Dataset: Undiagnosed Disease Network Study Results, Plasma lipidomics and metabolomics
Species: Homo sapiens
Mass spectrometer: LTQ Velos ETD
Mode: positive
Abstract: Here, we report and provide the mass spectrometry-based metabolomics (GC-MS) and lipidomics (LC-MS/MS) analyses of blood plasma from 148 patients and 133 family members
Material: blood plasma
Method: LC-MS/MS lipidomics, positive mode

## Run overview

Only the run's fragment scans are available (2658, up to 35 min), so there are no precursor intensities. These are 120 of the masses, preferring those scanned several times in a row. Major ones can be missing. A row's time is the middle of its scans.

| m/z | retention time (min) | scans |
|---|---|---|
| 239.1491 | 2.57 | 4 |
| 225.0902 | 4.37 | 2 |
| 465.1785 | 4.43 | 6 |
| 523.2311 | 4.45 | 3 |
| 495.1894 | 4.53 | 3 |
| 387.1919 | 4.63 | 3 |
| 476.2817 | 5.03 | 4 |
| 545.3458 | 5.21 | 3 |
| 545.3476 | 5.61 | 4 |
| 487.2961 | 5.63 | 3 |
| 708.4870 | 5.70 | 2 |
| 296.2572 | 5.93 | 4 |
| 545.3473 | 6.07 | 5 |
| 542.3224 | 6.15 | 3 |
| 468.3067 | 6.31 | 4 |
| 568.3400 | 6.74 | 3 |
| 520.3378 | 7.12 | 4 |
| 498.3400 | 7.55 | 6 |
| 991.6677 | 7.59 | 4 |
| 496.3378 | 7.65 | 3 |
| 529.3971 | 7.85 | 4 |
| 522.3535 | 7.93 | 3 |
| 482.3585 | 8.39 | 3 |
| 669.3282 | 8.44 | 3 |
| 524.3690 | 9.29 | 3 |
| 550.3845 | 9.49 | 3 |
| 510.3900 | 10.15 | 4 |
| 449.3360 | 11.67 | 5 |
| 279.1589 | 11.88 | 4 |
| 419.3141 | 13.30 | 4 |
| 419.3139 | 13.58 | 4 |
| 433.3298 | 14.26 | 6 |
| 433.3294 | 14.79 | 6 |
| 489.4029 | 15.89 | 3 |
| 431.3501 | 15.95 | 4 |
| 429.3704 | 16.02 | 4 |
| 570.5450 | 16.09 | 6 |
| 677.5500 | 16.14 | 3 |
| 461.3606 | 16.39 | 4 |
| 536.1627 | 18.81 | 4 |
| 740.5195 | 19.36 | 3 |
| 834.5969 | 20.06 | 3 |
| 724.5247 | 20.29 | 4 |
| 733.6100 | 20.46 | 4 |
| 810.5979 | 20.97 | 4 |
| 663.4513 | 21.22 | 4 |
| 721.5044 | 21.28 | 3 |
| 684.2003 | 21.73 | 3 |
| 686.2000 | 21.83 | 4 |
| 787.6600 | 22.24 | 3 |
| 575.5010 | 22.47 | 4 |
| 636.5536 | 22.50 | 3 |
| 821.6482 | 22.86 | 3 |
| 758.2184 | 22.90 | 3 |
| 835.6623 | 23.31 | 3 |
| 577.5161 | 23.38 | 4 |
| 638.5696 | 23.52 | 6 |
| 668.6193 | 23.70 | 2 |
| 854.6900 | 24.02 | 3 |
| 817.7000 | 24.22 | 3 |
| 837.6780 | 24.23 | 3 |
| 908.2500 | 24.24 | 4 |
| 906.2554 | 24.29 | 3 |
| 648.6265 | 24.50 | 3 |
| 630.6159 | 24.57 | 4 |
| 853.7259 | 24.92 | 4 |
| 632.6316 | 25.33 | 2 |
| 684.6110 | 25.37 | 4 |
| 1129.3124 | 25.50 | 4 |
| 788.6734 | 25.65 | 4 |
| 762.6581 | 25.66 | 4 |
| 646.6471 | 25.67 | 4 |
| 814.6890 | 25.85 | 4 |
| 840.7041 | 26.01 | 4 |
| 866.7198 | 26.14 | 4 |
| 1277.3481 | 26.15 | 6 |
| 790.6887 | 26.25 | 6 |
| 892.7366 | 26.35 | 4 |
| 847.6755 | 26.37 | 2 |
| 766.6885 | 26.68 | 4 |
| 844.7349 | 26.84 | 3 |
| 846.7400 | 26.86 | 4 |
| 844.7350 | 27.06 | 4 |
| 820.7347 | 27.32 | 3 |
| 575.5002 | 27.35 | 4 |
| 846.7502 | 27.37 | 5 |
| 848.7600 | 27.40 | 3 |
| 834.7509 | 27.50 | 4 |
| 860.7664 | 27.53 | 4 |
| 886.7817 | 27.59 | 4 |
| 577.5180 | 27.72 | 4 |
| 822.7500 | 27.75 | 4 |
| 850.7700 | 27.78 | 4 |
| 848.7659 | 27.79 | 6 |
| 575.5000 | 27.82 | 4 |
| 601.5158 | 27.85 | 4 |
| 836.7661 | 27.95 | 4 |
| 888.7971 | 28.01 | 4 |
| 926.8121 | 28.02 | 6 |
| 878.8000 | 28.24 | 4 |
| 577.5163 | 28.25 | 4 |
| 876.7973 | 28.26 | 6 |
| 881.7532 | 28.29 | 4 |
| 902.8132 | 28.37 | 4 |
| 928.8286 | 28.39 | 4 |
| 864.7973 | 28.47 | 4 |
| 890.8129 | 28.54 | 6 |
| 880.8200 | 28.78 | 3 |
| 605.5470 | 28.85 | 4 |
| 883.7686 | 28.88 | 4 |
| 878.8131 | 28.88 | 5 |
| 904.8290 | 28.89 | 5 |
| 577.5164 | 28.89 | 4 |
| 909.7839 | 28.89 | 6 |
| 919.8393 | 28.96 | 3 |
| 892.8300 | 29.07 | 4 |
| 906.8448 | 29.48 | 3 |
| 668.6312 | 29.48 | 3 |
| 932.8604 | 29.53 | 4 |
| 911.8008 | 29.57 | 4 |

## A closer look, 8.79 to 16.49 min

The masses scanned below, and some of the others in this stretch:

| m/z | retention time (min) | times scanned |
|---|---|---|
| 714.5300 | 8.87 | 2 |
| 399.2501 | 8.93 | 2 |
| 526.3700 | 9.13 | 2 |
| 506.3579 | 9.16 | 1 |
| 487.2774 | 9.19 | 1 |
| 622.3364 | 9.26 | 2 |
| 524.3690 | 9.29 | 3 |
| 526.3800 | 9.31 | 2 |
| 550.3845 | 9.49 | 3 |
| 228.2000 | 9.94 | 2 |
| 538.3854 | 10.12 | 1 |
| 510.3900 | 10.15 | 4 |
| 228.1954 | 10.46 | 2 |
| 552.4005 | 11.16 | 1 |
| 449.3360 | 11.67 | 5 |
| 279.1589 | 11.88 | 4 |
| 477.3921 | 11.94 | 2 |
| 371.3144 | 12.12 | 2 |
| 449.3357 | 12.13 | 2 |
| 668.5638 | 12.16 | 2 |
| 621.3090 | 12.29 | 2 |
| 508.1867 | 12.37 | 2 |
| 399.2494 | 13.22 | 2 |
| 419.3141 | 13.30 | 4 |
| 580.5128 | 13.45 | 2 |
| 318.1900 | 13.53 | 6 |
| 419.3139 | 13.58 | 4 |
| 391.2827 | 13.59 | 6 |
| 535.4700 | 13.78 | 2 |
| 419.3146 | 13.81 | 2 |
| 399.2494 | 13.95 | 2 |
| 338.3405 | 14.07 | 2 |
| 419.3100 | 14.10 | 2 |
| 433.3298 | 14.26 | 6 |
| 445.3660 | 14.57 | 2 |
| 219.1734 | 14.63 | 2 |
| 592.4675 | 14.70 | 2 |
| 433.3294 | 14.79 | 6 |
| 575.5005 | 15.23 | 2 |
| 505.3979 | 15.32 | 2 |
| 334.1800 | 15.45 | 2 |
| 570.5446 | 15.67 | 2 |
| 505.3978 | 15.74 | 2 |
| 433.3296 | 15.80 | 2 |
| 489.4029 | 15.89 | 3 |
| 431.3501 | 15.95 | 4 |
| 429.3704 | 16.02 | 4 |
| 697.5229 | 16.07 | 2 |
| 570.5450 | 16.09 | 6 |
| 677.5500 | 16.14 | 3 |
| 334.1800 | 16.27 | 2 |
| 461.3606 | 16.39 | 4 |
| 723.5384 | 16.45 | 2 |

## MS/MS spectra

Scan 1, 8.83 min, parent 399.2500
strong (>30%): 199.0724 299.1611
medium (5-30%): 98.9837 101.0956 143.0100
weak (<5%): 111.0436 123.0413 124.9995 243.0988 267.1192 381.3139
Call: Tentative: Tri(butoxyethyl)phosphate (C18H39O7P, [M+H]+), CCCCOCCOP(=O)(OCCOCCCC)OCCOCCCC, or a close isomer.
Peaks: 98.9837: H4O4P+; 101.0956: C6H13O+; 124.9995: C2H6O4P+; 143.0100: C2H8O5P+; 199.0724: C6H16O5P+; 243.0988: C8H20O6P+; 299.1611: C12H28O6P+

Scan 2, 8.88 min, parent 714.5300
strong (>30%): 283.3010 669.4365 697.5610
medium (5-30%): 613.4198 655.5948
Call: The ion is C36H76NO12+. A better scan would help confirm this. Much of the strong signal is not assigned to this ion.

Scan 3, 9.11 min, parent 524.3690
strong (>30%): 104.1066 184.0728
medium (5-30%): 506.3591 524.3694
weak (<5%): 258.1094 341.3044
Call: Level 3: LPC 18:0 | C26H54NO7P | [M+H]+. Branching and the place of the chain on the backbone are not determined.
Peaks: 104.1066: C5H14NO+; 184.0728: C5H15NO4P+; 506.3591: C26H53NO6P+ (loss of H2O); 524.3694: C26H55NO7P+ (precursor)

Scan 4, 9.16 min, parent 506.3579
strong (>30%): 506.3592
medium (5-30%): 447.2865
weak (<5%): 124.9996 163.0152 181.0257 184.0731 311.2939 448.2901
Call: C26H52NO6P, seen as [M+H]+: LPC O-18:2. The chain is known only by its carbons and double bonds.
Peaks: 124.9996: C2H6O4P+; 163.0152: C5H8O4P+; 181.0257: C5H10O5P+; 184.0731: C5H15NO4P+; 447.2865: C23H44O6P+ (loss of C3H9N); 506.3592: C26H53NO6P+ (precursor)

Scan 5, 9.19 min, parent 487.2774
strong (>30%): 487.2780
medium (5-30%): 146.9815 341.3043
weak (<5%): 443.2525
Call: C23H45NaO7P+; most likely C23H45O7P as [M+Na]+. No structure assigned. Confidence 0.90. Class: Glycerophospholipids.
Peaks: 146.9815: C2H5NaO4P+; 341.3043: C21H41O3+; 487.2780: C23H45NaO7P+ (precursor)
Possible structures for C23H45O7P [M+Na]+ (probability): CCCCCCCCCCCCCCCCCC(=O)OCC(O)COP1(=O)OCCO1 (in silico) 19%; other 81%

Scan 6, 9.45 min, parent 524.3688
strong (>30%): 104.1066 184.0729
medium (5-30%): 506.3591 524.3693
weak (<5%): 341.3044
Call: Fragments are those of a lysophosphatidylcholine. Mass fits LPC 18:0, C26H54NO7P, as [M+H]+.
Peaks: 104.1066: C5H14NO+; 184.0729: C5H15NO4P+; 506.3591: C26H53NO6P+ (loss of H2O); 524.3693: C26H55NO7P+ (precursor)

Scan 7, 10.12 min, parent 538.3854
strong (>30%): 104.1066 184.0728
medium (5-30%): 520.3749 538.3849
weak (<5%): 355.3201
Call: [M+H]+ of LPC 19:0, C27H56NO7P (rule-based lipid annotation).
Peaks: 104.1066: C5H14NO+; 184.0728: C5H15NO4P+; 520.3749: C27H55NO6P+ (loss of H2O); 538.3849: C27H57NO7P+ (precursor)

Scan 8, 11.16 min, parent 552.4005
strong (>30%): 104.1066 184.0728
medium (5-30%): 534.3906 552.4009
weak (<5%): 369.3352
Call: Level 3: LPC 20:0 | C28H58NO7P | [M+H]+. Branching and the place of the chain on the backbone are not determined.
Peaks: 104.1066: C5H14NO+; 184.0728: C5H15NO4P+; 534.3906: C28H57NO6P+ (loss of H2O); 552.4009: C28H59NO7P+ (precursor)

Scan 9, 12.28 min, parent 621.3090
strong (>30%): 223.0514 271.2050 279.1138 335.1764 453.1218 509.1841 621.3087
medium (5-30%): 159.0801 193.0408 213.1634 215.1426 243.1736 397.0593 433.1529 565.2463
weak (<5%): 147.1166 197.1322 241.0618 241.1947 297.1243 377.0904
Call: C33H51O7P2+; most likely C33H50O7P2 as [M+H]+. No structure assigned. Confidence 0.96. Class: Benzene and substituted derivatives.
Peaks: 159.0801: C11H11O+; 213.1634: C16H21+; 215.1426: C15H19O+; 223.0514: C11H12O3P+; 241.1947: C18H25+; 243.1736: C17H23O+; 271.2050: C19H27O+; 279.1138: C15H20O3P+; 297.1243: C15H22O4P+; 335.1764: C19H28O3P+; 377.0904: C15H23O7P2+; 397.0593: C17H19O7P2+; 433.1529: C19H31O7P2+; 453.1218: C21H27O7P2+; 509.1841: C25H35O7P2+; 565.2463: C29H43O7P2+ (loss of C4H8); 621.3087: C33H51O7P2+ (precursor)

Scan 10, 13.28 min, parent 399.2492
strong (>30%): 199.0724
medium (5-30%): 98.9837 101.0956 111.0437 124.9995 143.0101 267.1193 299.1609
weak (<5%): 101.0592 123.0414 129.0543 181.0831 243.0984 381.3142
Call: Formula C18H39O7P, ion [M+H]+. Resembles Tri(butoxyethyl)phosphate (CCCCOCCOP(=O)(OCCOCCCC)OCCOCCCC) but not peak for peak; possibly an isomer. (Organic acids and derivatives / Organic phosphoric acids and derivatives).
Peaks: 98.9837: H4O4P+; 101.0956: C6H13O+; 124.9995: C2H6O4P+; 143.0101: C2H8O5P+; 199.0724: C6H16O5P+; 243.0984: C8H20O6P+; 299.1609: C12H28O6P+

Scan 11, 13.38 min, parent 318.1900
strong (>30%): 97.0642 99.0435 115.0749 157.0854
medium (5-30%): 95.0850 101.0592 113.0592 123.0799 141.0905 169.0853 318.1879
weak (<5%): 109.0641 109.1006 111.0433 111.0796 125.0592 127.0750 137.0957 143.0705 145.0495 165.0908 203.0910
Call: The ion is C15H28NO6+. Confidence 0.99.
Peaks: 95.0850: C7H11+; 97.0642: C6H9O+; 99.0435: C5H7O2+; 101.0592: C5H9O2+; 109.1006: C8H13+; 113.0592: C6H9O2+; 115.0749: C6H11O2+; 123.0799: C8H11O+; 137.0957: C9H13O+; 141.0905: C8H13O2+; 143.0705: C7H11O3+; 145.0495: C6H9O4+; 157.0854: C8H13O3+; 169.0853: C9H13O3+; 203.0910: C9H15O5+; 318.1879: C15H28NO6+ (precursor)

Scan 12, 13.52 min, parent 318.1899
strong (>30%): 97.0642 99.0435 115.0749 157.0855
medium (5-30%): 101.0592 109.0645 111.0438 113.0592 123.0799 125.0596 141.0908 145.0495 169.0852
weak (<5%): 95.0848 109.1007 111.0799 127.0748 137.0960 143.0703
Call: C15H28NO6+; most likely C15H24O6 as [M+NH4]+. No structure assigned. Confidence 0.93.
Peaks: 95.0848: C7H11+; 97.0642: C6H9O+; 99.0435: C5H7O2+; 101.0592: C5H9O2+; 109.0645: C7H9O+; 111.0438: C6H7O2+; 111.0799: C7H11O+; 113.0592: C6H9O2+; 115.0749: C6H11O2+; 123.0799: C8H11O+; 125.0596: C7H9O2+; 141.0908: C8H13O2+; 145.0495: C6H9O4+; 157.0855: C8H13O3+; 169.0852: C9H13O3+

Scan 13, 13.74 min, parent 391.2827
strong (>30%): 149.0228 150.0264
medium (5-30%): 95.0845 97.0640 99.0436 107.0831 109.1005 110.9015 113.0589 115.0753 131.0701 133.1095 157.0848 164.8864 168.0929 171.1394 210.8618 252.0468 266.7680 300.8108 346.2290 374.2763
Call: The ion is C24H39O4+. Confidence 0.97. Class: Benzene and substituted derivatives.
Peaks: 95.0845: C7H11+; 97.0640: C6H9O+; 99.0436: C5H7O2+; 109.1005: C8H13+; 113.0589: C6H9O2+; 115.0753: C6H11O2+; 131.0701: C6H11O3+; 149.0228: C8H5O3+; 157.0848: C8H13O3+

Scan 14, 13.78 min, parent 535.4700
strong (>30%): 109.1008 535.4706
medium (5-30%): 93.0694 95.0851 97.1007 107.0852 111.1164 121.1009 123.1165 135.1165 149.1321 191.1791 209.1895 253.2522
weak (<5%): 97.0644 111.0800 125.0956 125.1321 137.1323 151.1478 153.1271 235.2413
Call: The ion is C34H63O4+. Confidence 0.95.
Peaks: 93.0694: C7H9+; 95.0851: C7H11+; 97.0644: C6H9O+; 97.1007: C7H13+; 107.0852: C8H11+; 109.1008: C8H13+; 111.0800: C7H11O+; 111.1164: C8H15+; 121.1009: C9H13+; 123.1165: C9H15+; 125.0956: C8H13O+; 125.1321: C9H17+; 135.1165: C10H15+; 137.1323: C10H17+; 149.1321: C11H17+; 151.1478: C11H19+; 153.1271: C10H17O+; 191.1791: C14H23+; 209.1895: C14H25O+; 235.2413: C17H31+; 253.2522: C17H33O+; 535.4706: C34H63O4+ (precursor)

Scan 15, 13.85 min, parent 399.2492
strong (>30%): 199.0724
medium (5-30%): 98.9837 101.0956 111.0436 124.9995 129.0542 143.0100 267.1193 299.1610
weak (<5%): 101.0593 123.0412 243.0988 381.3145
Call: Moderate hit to Tri(butoxyethyl)phosphate, CCCCOCCOP(=O)(OCCOCCCC)OCCOCCCC; C18H39O7P as [M+H]+. The formula is firmer than the structure.
Peaks: 98.9837: H4O4P+; 101.0956: C6H13O+; 124.9995: C2H6O4P+; 143.0100: C2H8O5P+; 199.0724: C6H16O5P+; 243.0988: C8H20O6P+; 299.1610: C12H28O6P+

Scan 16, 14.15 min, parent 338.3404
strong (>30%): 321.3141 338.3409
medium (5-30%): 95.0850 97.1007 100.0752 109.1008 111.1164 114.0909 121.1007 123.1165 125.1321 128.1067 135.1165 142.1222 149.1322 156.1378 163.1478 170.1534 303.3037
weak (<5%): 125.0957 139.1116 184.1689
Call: [M+H]+ of FA 22:1 amide, C22H43NO; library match, given at the level the spectrum supports. Double-bond position and branching are not determined.
Peaks: 97.1007: C7H13+; 109.1008: C8H13+; 111.1164: C8H15+; 114.0909: C6H12NO+; 121.1007: C9H13+; 123.1165: C9H15+; 125.1321: C9H17+; 128.1067: C7H14NO+; 135.1165: C10H15+; 139.1116: C9H15O+; 142.1222: C8H16NO+; 149.1322: C11H17+; 156.1378: C9H18NO+; 163.1478: C12H19+; 170.1534: C10H20NO+; 184.1689: C11H22NO+; 303.3037: C22H39+ (loss of H2O + NH3); 321.3141: C22H41O+ (loss of NH3); 338.3409: C22H44NO+ (precursor)

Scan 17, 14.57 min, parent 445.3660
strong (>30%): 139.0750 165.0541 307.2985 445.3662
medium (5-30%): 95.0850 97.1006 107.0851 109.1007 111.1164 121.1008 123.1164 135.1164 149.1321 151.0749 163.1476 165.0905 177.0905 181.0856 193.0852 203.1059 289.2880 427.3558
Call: The ion is C29H49O3+. Confidence 0.91.
Peaks: 95.0850: C7H11+; 97.1006: C7H13+; 107.0851: C8H11+; 109.1007: C8H13+; 111.1164: C8H15+; 121.1008: C9H13+; 123.1164: C9H15+; 135.1164: C10H15+; 139.0750: C8H11O2+; 149.1321: C11H17+; 151.0749: C9H11O2+; 163.1476: C12H19+; 165.0541: C9H9O3+; 165.0905: C10H13O2+; 177.0905: C11H13O2+; 181.0856: C10H13O3+; 193.0852: C11H13O3+; 203.1059: C13H15O2+; 289.2880: C21H37+; 307.2985: C21H39O+; 427.3558: C29H47O2+ (loss of H2O); 445.3662: C29H49O3+ (precursor)

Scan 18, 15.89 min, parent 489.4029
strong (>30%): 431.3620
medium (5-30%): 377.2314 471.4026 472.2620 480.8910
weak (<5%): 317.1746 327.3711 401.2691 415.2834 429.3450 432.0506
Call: Tentative formulas, best first: C30H53N2O3+ 0.22.

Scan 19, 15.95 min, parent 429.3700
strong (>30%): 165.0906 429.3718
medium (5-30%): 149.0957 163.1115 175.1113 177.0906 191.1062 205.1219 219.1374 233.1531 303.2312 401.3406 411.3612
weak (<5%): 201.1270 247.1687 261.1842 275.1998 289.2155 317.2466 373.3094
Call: The ion is C29H49O2+. Confidence 0.97. Class: Prenol lipids.
Peaks: 149.0957: C10H13O+; 163.1115: C11H15O+; 165.0906: C10H13O2+; 175.1113: C12H15O+; 177.0906: C11H13O2+; 191.1062: C12H15O2+; 205.1219: C13H17O2+; 219.1374: C14H19O2+; 233.1531: C15H21O2+; 247.1687: C16H23O2+; 275.1998: C18H27O2+; 289.2155: C19H29O2+; 303.2312: C20H31O2+; 401.3406: C27H45O2+ (loss of C2H4); 411.3612: C29H47O+ (loss of H2O); 429.3718: C29H49O2+ (precursor)

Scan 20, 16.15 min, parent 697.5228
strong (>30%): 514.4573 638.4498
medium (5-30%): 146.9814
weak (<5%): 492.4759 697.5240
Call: Lipid SM 32:1;O2 (C37H75N2O6P, [M+Na]+); chains and positions are not fixed. Confidence 0.97.
Peaks: 146.9814: C2H5NaO4P+; 514.4573: C32H61NNaO2+; 638.4498: C34H66NNaO6P+ (loss of C3H9N); 697.5240: C37H75N2NaO6P+ (precursor)

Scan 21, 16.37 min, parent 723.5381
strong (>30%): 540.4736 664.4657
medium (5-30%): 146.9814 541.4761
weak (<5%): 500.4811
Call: Lipid SM 34:2;O2 (C39H77N2O6P, [M+Na]+); chains and positions are not fixed. Confidence 0.97.
Peaks: 146.9814: C2H5NaO4P+; 664.4657: C36H68NNaO6P+ (loss of C3H9N)

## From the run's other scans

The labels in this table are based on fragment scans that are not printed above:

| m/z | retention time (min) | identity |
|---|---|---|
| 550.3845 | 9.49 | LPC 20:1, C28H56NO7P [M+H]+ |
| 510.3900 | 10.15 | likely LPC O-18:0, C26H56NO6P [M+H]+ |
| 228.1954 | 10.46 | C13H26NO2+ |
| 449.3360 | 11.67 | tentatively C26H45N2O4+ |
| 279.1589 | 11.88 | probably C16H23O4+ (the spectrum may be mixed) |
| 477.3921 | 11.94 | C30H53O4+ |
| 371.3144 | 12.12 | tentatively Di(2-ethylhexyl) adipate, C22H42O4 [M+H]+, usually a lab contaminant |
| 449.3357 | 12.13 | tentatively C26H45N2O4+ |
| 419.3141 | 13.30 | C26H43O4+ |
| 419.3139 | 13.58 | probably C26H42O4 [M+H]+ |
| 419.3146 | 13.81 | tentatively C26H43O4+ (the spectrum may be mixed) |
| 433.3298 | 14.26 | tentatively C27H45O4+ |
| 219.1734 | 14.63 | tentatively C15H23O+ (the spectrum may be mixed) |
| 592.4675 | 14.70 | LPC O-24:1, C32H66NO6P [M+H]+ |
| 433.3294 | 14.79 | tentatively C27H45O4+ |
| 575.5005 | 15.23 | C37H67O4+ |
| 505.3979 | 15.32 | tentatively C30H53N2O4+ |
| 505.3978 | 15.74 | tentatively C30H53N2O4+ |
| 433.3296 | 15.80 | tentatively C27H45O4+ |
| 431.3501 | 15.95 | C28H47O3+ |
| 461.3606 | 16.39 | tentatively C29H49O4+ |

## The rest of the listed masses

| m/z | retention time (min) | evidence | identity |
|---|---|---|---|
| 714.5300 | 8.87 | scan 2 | probably C36H76NO12+ (the spectrum may be mixed) |
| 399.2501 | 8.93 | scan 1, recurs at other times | tentatively Tri(butoxyethyl)phosphate or an isomer, C18H39O7P [M+H]+, usually a lab contaminant (perhaps background, or a peak's tail) |
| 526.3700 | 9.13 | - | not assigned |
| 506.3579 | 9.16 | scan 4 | putatively LPC O-18:2, C26H52NO6P [M+H]+ |
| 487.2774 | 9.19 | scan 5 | probably C23H45O7P [M+Na]+ |
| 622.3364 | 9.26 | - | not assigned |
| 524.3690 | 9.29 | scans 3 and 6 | LPC 18:0, C26H54NO7P [M+H]+ |
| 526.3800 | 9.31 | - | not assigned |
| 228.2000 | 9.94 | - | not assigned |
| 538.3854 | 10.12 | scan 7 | LPC 19:0, C27H56NO7P [M+H]+ |
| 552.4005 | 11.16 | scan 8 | LPC 20:0, C28H58NO7P [M+H]+ |
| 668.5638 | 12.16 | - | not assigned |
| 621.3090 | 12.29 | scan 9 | probably C33H50O7P2 [M+H]+ |
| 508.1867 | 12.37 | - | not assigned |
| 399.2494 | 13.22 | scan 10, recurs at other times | tentatively Tri(butoxyethyl)phosphate or an isomer, C18H39O7P [M+H]+, usually a lab contaminant (perhaps background, or a peak's tail) |
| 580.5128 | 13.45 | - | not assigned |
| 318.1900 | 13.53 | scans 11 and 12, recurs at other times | probably C15H24O6 [M+NH4]+ (perhaps background, or a peak's tail) |
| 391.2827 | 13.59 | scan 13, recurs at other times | C24H39O4+ (perhaps background, or a peak's tail) |
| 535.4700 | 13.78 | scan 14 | C34H63O4+ |
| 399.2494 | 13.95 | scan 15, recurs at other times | tentatively Tri(butoxyethyl)phosphate or an isomer, C18H39O7P [M+H]+, usually a lab contaminant (perhaps background, or a peak's tail) |
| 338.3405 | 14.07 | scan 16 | putatively FA 22:1 amide, C22H43NO [M+H]+, usually a lab contaminant |
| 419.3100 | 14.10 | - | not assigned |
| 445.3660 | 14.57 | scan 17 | C29H49O3+ |
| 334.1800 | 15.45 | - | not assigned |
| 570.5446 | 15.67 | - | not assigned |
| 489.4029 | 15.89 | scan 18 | not assigned |
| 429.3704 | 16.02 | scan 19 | C29H49O2+ |
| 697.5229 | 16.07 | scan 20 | SM 32:1;O2, C37H75N2O6P [M+Na]+ |
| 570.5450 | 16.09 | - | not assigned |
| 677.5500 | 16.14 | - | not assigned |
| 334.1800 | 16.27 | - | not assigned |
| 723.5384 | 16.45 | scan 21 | SM 34:2;O2, C39H77N2O6P [M+Na]+ |